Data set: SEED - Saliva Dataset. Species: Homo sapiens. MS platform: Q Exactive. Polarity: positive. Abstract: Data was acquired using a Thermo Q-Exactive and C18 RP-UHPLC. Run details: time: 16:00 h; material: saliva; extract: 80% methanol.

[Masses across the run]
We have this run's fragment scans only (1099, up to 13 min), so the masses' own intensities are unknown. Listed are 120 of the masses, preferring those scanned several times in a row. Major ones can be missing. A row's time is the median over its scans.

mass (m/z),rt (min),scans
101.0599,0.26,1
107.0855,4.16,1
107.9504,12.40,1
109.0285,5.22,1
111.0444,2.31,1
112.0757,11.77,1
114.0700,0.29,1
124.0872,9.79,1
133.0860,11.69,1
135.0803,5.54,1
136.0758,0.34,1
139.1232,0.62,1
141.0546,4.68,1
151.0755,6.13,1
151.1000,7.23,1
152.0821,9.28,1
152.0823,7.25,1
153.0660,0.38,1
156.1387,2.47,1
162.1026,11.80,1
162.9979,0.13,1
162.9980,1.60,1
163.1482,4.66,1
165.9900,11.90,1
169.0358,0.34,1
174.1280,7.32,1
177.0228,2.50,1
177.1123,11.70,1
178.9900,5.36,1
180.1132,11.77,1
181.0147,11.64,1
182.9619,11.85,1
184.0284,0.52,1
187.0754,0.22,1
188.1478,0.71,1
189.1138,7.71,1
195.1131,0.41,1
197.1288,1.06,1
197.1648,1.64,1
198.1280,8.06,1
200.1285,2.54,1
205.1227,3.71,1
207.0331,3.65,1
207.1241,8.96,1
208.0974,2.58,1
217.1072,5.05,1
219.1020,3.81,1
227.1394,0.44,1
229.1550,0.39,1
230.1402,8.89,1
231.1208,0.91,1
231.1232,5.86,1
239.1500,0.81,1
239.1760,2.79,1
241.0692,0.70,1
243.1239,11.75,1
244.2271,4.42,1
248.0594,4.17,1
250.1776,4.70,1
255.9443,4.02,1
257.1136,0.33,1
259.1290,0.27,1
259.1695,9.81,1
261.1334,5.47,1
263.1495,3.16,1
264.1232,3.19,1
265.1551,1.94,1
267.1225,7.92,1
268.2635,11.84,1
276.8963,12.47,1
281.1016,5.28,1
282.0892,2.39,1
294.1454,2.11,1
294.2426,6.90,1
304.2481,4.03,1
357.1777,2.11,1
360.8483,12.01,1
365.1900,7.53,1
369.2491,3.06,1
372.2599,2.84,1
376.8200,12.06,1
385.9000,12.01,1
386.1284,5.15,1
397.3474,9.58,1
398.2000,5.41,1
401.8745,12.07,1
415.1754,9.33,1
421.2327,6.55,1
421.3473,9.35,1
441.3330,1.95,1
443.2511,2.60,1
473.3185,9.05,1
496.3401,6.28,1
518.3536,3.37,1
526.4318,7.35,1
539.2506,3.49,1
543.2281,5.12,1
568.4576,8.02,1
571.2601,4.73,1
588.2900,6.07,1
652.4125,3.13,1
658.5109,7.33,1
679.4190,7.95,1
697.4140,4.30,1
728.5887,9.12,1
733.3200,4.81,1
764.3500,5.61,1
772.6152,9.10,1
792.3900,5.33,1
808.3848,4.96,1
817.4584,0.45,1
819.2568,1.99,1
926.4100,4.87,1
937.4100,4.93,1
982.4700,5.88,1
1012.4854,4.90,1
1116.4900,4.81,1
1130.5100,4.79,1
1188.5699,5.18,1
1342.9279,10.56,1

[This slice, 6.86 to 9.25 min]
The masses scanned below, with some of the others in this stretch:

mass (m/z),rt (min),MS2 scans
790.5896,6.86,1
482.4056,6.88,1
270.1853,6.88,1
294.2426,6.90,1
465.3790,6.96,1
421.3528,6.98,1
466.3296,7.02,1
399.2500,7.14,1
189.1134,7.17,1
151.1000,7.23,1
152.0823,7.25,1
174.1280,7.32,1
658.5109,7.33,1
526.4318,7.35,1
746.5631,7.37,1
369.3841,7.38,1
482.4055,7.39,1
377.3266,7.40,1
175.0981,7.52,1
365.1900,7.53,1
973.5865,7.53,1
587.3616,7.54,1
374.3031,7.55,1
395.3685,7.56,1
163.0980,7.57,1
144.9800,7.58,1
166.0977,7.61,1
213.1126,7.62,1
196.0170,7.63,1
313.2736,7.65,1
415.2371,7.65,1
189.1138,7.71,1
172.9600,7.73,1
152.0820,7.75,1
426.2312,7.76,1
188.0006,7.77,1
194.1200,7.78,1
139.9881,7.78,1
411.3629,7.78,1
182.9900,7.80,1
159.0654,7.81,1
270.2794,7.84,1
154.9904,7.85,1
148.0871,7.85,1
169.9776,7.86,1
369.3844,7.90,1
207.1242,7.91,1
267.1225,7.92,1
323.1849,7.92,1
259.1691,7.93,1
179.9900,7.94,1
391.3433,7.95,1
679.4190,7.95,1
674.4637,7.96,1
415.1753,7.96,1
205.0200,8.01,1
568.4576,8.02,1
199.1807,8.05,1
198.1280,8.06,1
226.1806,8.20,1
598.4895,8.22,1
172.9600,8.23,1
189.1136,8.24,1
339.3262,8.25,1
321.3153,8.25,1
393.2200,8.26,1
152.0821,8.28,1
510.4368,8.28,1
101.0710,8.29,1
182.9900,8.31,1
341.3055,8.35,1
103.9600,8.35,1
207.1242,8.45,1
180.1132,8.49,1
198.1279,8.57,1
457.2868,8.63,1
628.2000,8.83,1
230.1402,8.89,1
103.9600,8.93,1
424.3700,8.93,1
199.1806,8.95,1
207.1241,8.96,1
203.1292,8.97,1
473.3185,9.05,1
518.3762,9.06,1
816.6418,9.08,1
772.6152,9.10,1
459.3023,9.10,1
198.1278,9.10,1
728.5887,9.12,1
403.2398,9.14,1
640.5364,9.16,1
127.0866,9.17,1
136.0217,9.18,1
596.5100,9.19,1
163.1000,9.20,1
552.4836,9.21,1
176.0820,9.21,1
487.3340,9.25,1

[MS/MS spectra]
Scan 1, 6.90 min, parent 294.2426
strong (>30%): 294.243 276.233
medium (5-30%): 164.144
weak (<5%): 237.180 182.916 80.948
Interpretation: Ion C18H32NO2+, likely [M+H]+ of C18H31NO2; structure open.
Chance of each structure for C18H31NO2 [M+H]+:
7'-multijuguinol, CCCCCC(O)CCCCCCc1ccc(O)c(C)n1 (0.11)
something else (0.89)
Fragment ions:
164.144: C11H18N+
276.233: C18H30NO+
294.243: precursor

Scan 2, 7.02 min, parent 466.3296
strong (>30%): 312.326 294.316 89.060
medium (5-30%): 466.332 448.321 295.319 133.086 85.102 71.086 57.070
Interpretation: Ion C23H49NO6P+, likely [M+H]+ of C23H48NO6P; structure open. Likely class: Glycerophospholipids.
Fragment ions:
57.070: C4H9+
71.086: C5H11+
85.102: C6H13+
294.316: C20H40N+
312.326: C20H42NO+
448.321: C23H47NO5P+
466.332: precursor

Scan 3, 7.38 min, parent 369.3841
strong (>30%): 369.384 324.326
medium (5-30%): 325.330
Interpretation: Neutral losses: C2H7N to 324.326. Formula candidates: C23H49N2O+ 0.47. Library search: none.

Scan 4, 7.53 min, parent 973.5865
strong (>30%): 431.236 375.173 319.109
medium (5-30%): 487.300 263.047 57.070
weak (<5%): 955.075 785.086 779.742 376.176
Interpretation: Ion formula probably C58H87O8P2+.
Fragment ions:
57.070: C4H9+
263.047: C13H12O4P+
319.109: C17H20O4P+
375.173: C21H28O4P+
487.300: C36H39O+

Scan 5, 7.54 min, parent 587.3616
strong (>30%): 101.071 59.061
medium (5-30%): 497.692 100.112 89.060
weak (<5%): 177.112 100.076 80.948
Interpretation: Fragments with one fitting formula: 101.071 C4H9N2O+, 100.112 C6H14N+, 89.060 C4H9O2+, 59.061 C2H7N2+. No formula scored well. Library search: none.

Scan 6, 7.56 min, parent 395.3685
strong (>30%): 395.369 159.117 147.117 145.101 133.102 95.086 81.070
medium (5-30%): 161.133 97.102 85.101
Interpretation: Ion C29H47+, likely [M+H-2H2O]+ of C29H50O2; structure open. Likely class: Steroids and steroid derivatives.
Fragment ions:
81.070: C6H9+
85.101: C6H13+
95.086: C7H11+
97.102: C7H13+
133.102: C10H13+
145.101: C11H13+
147.117: C11H15+
159.117: C12H15+
161.133: C12H17+
395.369: precursor

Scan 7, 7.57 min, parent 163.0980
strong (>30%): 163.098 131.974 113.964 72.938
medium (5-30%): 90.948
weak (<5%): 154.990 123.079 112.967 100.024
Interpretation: Ion formula probably C8H11N4+. A better scan would help confirm this. Some main peaks are unassigned, so the spectrum may be mixed.

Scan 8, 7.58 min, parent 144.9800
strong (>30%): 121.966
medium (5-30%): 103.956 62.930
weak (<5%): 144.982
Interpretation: Likely inorganic or metal-containing ion.

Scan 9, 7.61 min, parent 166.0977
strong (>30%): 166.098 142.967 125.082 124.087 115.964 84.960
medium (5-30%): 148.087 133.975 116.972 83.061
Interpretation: Ion formula probably C8H12N3O+. Some main peaks are unassigned, so the spectrum may be mixed.

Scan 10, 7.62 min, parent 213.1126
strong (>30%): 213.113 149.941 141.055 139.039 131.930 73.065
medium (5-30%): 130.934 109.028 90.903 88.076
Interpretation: Ion formula C11H17O4+; adduct and structure open. A better scan would help confirm this.

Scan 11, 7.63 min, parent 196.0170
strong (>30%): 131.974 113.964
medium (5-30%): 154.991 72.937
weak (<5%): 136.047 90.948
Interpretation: Likely inorganic or metal-containing ion.

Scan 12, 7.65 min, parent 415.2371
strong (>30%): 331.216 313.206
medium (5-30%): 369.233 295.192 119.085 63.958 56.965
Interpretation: Fragments with one fitting formula: 119.085 C9H11+. Formula candidates: C19H35N4O4S+ 0.22. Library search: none.

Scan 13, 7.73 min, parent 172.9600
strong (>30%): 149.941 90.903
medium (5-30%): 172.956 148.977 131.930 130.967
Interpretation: Likely inorganic or metal-containing ion.

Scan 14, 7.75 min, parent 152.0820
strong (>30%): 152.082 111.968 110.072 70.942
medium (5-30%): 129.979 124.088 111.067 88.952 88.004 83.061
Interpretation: Ion formula probably C7H10N3O+. A better scan would help confirm this.

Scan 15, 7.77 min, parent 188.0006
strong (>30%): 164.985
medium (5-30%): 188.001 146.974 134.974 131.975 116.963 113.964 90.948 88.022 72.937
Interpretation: Likely inorganic or metal-containing ion.

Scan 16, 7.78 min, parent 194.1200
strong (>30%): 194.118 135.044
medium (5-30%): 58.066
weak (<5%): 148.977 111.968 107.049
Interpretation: Ion C11H16NO2+, likely [M+H]+ of C11H15NO2; structure open.
Chance of each structure for C11H15NO2 [M+H]+:
Butyl 4-aminobenzoate, CCCCOC(=O)c1ccc(N)cc1 (0.36)
pentyl pyridine-4-carboxylate, CCCCCOC(=O)c1ccncc1 (0.04)
something else (0.60)
Fragment ions:
58.066: C3H8N+
107.049: C7H7O+
135.044: C8H7O2+
194.118: precursor

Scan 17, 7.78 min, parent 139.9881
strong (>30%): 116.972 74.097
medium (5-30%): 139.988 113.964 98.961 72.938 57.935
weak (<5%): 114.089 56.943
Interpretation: Likely inorganic or metal-containing ion. A better scan would help confirm this.

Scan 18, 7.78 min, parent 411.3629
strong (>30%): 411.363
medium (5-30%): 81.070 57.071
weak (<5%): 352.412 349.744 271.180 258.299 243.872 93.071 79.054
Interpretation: Ion formula probably C29H47O+.
Chance of each structure for C29H46O [M+H]+:
Stigmasta-3,5-dien-7-one, CCC(CCC(C)C1CCC2C3C(=O)C=C4C=CCCC4(C)C3CCC12C)C(C)C (0.20)
CCC(C=CC(C)C1CCC2C3CC(=O)C4=CCCCC4(C)C3CCC12C)C(C)C (0.11)
CC(C)=CCCC(C)C1CCC2C3C=CC4CC(CC=O)CCC4(C)C3CCC12C (0.06)
stigmast-1,4-dien-3-one, CCC(CCC(C)C1CCC2C3CCC4=CC(=O)C=CC4(C)C3CCC12C)C(C)C (0.06)
something else (0.57)
Fragment ions:
57.071: C4H9+
79.054: C6H7+
81.070: C6H9+
93.071: C7H9+
411.363: precursor

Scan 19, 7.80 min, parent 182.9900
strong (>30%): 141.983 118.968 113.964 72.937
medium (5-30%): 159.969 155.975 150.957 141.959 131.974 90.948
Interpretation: Likely inorganic or metal-containing ion.

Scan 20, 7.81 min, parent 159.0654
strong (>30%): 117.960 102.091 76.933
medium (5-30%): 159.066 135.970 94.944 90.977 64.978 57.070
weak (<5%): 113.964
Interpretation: Ion formula probably C7H11O4+. The call may need more than this one scan. Some main peaks are unassigned, so the spectrum may be mixed.

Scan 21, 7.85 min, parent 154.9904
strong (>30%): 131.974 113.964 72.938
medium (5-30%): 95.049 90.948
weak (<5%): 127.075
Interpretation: Likely inorganic or metal-containing ion.

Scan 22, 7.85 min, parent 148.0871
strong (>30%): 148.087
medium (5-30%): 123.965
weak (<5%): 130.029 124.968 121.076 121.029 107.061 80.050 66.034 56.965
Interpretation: Ion formula probably C8H10N3+.

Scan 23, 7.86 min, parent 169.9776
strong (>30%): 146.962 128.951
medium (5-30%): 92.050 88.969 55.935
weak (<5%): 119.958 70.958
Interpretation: Likely inorganic or metal-containing ion.

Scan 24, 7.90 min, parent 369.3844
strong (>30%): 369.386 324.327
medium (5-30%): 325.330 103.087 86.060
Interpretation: Ion formula C23H49N2O+; adduct and structure open.
Chance of each structure for C23H48N2O [M+H]+:
Stearamidopropyl dimethylamine, CCCCCCCCCCCCCCCCCC(=O)NCCCN(C)C (0.27)
N-[3-(dimethylamino)propyl]-16-methylheptadecanamide, CC(C)CCCCCCCCCCCCCCC(=O)NCCCN(C)C (0.04)
something else (0.69)
Fragment ions:
86.060: C4H8NO+
103.087: C4H11N2O+
324.327: C21H42NO+
369.386: precursor

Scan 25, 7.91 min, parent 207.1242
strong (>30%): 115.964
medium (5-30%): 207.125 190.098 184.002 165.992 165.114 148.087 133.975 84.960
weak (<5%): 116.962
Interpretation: Ion formula C10H15N4O+; adduct and structure open. A better scan would help confirm this. Some main peaks are unassigned, so the spectrum may be mixed.

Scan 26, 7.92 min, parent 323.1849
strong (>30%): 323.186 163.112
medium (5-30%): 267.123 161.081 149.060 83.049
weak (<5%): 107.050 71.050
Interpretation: Ion formula probably C18H27O5+.
Chance of each structure for C18H26O5 [M+H]+:
CC(C)(C)c1cc(CCC(=O)OCC2(CO)COC2)ccc1O (in silico) (0.14)
something else (0.86)
Fragment ions:
71.050: C4H7O+
83.049: C5H7O+
107.050: C7H7O+
149.060: C9H9O2+
161.081: C7H13O4+
163.112: C11H15O+
267.123: C14H19O5+
323.186: precursor

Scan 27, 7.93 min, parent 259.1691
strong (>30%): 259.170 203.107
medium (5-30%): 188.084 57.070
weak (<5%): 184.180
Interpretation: Ion formula C17H23O2+; adduct and structure open.
Fragment ions:
57.070: C4H9+
188.084: C12H12O2+•
203.107: C13H15O2+
259.170: precursor

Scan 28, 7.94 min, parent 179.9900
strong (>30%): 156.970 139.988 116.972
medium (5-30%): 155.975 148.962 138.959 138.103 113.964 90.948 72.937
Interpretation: Likely inorganic or metal-containing ion.

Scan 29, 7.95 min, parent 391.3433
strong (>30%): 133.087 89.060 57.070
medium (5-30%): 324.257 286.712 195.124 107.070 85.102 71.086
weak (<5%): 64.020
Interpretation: Tentatively 2-[2-[2-(2-tetradecoxyethoxy)ethoxy]ethoxy]ethanol, CCCCCCCCCCCCCCOCCOCCOCCOCCO or a related isomer (C22H46O5, [M+H]+). Likely class: Organooxygen compounds.
Fragment ions:
57.070: C4H9+
71.086: C5H11+
85.102: C6H13+
107.070: C4H11O3+
195.124: C8H19O5+

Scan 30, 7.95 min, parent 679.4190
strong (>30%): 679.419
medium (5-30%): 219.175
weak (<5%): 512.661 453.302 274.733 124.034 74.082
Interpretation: Ion formula probably C39H60NaO8+.
Chance of each structure for C39H60O8 [M+Na]+:
CC(C)(C)c1cc(CCC(=O)OCC(CO)(CO)COC(=O)CCc2cc(C(C)(C)C)c(O)c(C(C)(C)C)c2)cc(C(C)(C)C)c1O (0.34)
something else (0.66)
Fragment ions:
219.175: C15H23O+
453.302: C29H41O4+
679.419: precursor

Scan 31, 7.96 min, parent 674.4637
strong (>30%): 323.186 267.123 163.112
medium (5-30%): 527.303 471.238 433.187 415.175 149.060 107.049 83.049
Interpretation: Likely CC(C)(C)c1cc(CCC(=O)OCC(CO)(CO)COC(=O)CCc2cc(C(C)(C)C)c(O)c(C(C)(C)C)c2)cc(C(C)(C)C)c1O (C39H60O8, [M+NH4]+). Likely class: Benzene and substituted derivatives.
Chance of each structure for C39H60O8 [M+NH4]+:
CC(C)(C)c1cc(CCC(=O)OCC(CO)(CO)COC(=O)CCc2cc(C(C)(C)C)c(O)c(C(C)(C)C)c2)cc(C(C)(C)C)c1O (0.77)
something else (0.23)
Fragment ions:
83.049: C5H7O+
107.049: C7H7O+ hydroxybenzyl
149.060: C9H9O2+
163.112: C11H15O+
267.123: C14H19O5+
323.186: C18H27O5+
433.187: C23H29O8+

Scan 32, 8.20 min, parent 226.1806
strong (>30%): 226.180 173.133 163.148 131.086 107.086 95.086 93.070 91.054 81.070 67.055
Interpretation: Level 3: related to the [M+H-H2O]+ ion of Brassylic acid, O=C(O)CCCCCCCCCCCC(=O)O, with +HN -O (-0.9840 Da). Ion formula C13H24NO2+. Probably O replaced by NH (such as acid to amide); the site is not known. Treat the relationship as a lead only.
Fragment ions:
81.070: C6H9+
91.054: C7H7+
93.070: C7H9+
95.086: C7H11+
107.086: C8H11+
131.086: C10H11+
163.148: C12H19+
173.133: C13H17+
226.180: precursor

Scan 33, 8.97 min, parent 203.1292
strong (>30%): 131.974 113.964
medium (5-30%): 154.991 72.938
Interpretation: Ion formula probably C11H15N4+. Another ion of the same compound would help confirm this. Some main peaks are unassigned, so the spectrum may be mixed.

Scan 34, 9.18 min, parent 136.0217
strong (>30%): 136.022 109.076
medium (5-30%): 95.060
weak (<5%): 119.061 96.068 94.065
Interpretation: No formula scored well. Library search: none.

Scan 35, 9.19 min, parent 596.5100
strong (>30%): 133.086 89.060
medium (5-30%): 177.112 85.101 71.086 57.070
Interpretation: Ion C32H70NO8+, likely [M+NH4]+ of C32H66O8; structure open. Likely class: Organooxygen compounds.
Chance of each structure for C32H66O8 [M+NH4]+:
CCCCCCCCCCCCCCCCCCOCCOCCOCCOCCOCCOCCOCCO (0.49)
something else (0.51)
Fragment ions:
57.070: C4H9+
71.086: C5H11+
85.101: C6H13+

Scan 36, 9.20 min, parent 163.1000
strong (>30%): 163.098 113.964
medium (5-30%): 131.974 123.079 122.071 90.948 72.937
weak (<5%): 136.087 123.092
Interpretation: No formula scored well. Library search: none.

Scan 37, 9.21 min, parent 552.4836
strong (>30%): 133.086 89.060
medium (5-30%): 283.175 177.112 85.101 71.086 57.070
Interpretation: Tentatively CCCCCCCCCCCCCCCCCCOCCOCCOCCOCCOCCOCCO or a related isomer (C30H62O7, [M+NH4]+). Likely class: Organooxygen compounds.
Fragment ions:
57.070: C4H9+
71.086: C5H11+
85.101: C6H13+
283.175: C12H27O7+

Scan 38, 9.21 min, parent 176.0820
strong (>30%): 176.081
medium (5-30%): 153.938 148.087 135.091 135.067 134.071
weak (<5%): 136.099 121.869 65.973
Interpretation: Ion C9H10N3O+, likely [M+H]+ of C9H9N3O; structure open.

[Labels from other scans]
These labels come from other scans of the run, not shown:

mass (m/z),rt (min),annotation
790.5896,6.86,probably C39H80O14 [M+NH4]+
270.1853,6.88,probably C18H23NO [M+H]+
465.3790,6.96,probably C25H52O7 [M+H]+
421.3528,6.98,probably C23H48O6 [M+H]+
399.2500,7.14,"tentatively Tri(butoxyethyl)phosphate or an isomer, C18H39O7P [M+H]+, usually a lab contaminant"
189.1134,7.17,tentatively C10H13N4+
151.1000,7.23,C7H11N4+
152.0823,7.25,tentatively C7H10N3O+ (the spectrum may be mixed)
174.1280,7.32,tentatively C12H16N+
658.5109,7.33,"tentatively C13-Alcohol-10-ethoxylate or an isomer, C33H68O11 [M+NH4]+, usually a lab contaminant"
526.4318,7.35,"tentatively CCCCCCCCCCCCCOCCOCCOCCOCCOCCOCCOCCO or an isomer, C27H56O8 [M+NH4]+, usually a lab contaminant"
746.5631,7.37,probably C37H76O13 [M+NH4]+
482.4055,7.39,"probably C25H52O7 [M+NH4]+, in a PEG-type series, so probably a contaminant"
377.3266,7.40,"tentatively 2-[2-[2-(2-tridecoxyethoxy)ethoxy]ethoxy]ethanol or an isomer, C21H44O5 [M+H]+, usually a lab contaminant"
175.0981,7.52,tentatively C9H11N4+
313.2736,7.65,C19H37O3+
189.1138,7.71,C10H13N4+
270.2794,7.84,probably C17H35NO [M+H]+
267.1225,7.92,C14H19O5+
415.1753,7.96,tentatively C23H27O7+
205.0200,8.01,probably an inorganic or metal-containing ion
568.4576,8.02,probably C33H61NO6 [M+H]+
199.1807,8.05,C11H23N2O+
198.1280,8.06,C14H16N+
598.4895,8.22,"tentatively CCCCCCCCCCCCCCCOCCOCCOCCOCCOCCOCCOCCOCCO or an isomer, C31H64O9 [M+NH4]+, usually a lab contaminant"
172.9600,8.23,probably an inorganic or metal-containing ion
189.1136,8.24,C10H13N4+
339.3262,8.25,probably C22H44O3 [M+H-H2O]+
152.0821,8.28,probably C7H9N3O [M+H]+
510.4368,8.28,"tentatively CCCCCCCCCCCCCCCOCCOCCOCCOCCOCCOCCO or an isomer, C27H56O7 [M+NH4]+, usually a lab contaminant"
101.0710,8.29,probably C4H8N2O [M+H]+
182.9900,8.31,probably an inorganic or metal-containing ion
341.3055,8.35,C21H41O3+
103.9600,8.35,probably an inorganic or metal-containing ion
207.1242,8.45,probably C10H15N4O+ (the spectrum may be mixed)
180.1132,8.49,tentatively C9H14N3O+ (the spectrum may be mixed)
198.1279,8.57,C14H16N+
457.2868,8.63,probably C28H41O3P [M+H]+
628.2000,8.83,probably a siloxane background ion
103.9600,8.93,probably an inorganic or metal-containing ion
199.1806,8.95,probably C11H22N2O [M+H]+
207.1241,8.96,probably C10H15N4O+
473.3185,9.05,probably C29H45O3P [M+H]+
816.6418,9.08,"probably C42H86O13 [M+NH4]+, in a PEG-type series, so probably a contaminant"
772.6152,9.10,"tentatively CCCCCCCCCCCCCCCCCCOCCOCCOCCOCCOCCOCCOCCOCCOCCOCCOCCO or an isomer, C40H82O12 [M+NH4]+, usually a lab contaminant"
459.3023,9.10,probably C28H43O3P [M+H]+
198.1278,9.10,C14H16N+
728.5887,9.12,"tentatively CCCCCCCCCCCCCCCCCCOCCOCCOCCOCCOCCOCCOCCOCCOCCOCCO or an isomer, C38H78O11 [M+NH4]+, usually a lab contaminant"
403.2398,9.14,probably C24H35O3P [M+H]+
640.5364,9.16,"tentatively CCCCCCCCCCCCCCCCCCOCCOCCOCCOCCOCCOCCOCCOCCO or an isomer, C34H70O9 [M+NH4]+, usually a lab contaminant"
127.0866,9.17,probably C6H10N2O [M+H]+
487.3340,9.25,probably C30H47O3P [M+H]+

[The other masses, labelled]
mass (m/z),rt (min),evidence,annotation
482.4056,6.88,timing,probably [M+NH4]+ of the molecule that gives 465.3790 (C25H52O7)
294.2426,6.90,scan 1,probably C18H31NO2 [M+H]+
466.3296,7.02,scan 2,probably C23H48NO6P [M+H]+
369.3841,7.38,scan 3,not assigned
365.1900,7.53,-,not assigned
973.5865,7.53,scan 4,tentatively C58H87O8P2+
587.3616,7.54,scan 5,not assigned
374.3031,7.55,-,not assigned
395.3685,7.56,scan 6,probably C29H50O2 [M+H-2H2O]+
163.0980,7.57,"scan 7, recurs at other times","tentatively C8H11N4+ (the spectrum may be mixed) (perhaps background, or a peak's tail)"
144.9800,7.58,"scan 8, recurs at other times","probably an inorganic or metal-containing ion (perhaps background, or a peak's tail)"
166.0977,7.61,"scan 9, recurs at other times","tentatively C8H12N3O+ (the spectrum may be mixed) (perhaps background, or a peak's tail)"
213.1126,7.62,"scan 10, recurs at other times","probably C11H17O4+ (perhaps background, or a peak's tail)"
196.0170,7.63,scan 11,probably an inorganic or metal-containing ion
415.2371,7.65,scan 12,not assigned
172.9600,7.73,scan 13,probably an inorganic or metal-containing ion
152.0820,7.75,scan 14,tentatively C7H10N3O+
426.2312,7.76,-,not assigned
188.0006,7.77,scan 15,probably an inorganic or metal-containing ion
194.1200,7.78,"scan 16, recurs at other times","probably C11H15NO2 [M+H]+ (perhaps background, or a peak's tail)"
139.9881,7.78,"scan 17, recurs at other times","probably an inorganic or metal-containing ion (perhaps background, or a peak's tail)"
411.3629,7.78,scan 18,tentatively C29H47O+
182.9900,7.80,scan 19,probably an inorganic or metal-containing ion
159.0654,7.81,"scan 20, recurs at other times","tentatively C7H11O4+ (the spectrum may be mixed) (perhaps background, or a peak's tail)"
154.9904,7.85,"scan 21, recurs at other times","probably an inorganic or metal-containing ion (perhaps background, or a peak's tail)"
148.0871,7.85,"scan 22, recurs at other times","tentatively C8H10N3+ (perhaps background, or a peak's tail)"
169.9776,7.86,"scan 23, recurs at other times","probably an inorganic or metal-containing ion (perhaps background, or a peak's tail)"
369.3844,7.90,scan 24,C23H49N2O+
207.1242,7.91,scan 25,probably C10H15N4O+ (the spectrum may be mixed)
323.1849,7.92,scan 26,tentatively C18H27O5+
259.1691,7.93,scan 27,C17H23O2+
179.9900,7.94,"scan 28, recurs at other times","probably an inorganic or metal-containing ion (perhaps background, or a peak's tail)"
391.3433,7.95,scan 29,"tentatively 2-[2-[2-(2-tetradecoxyethoxy)ethoxy]ethoxy]ethanol or an isomer, C22H46O5 [M+H]+, usually a lab contaminant"
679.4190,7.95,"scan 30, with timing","probably [M+Na]+ of the molecule that gives 674.4637 (C39H60O8), usually a lab contaminant"
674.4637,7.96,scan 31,"likely CC(C)(C)c1cc(CCC(=O)OCC(CO)(CO)COC(=O)CCc2cc(C(C)(C)C)c(O)c(C(C)(C)C)c2)cc(C(C)(C)C)c1O, C39H60O8 [M+NH4]+, usually a lab contaminant"
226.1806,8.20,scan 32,C13H24NO2+
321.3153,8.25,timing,probably [M+H-2H2O]+ of the molecule that gives 339.3262 (C22H44O3)
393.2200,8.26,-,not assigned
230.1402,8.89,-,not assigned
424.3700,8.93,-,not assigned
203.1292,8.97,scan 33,tentatively C11H15N4+ (the spectrum may be mixed)
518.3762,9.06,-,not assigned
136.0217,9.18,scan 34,not assigned
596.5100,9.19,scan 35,"probably C32H66O8 [M+NH4]+, in a PEG-type series, so probably a contaminant"
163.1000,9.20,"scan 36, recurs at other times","not assigned (perhaps background, or a peak's tail)"
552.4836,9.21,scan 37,"tentatively CCCCCCCCCCCCCCCCCCOCCOCCOCCOCCOCCOCCO or an isomer, C30H62O7 [M+NH4]+, usually a lab contaminant"
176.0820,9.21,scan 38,probably C9H9N3O [M+H]+

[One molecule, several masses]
- At 6.96 min, 2 masses probably come from one molecule, C25H52O7: 465.3790 [M+H]+ and 482.4056 [M+NH4]+.
- At 7.96 min, 2 masses probably come from one molecule, likely CC(C)(C)c1cc(CCC(=O)OCC(CO)(CO)COC(=O)CCc2cc(C(C)(C)C)c(O)c(C(C)(C)C)c2)cc(C(C)(C)C)c1O (C39H60O8), usually a lab contaminant: 674.4637 [M+NH4]+ and 679.4190 [M+Na]+.
- At 8.25 min, 2 masses probably come from one molecule, C22H44O3: 339.3262 [M+H-H2O]+ and 321.3153 [M+H-2H2O]+.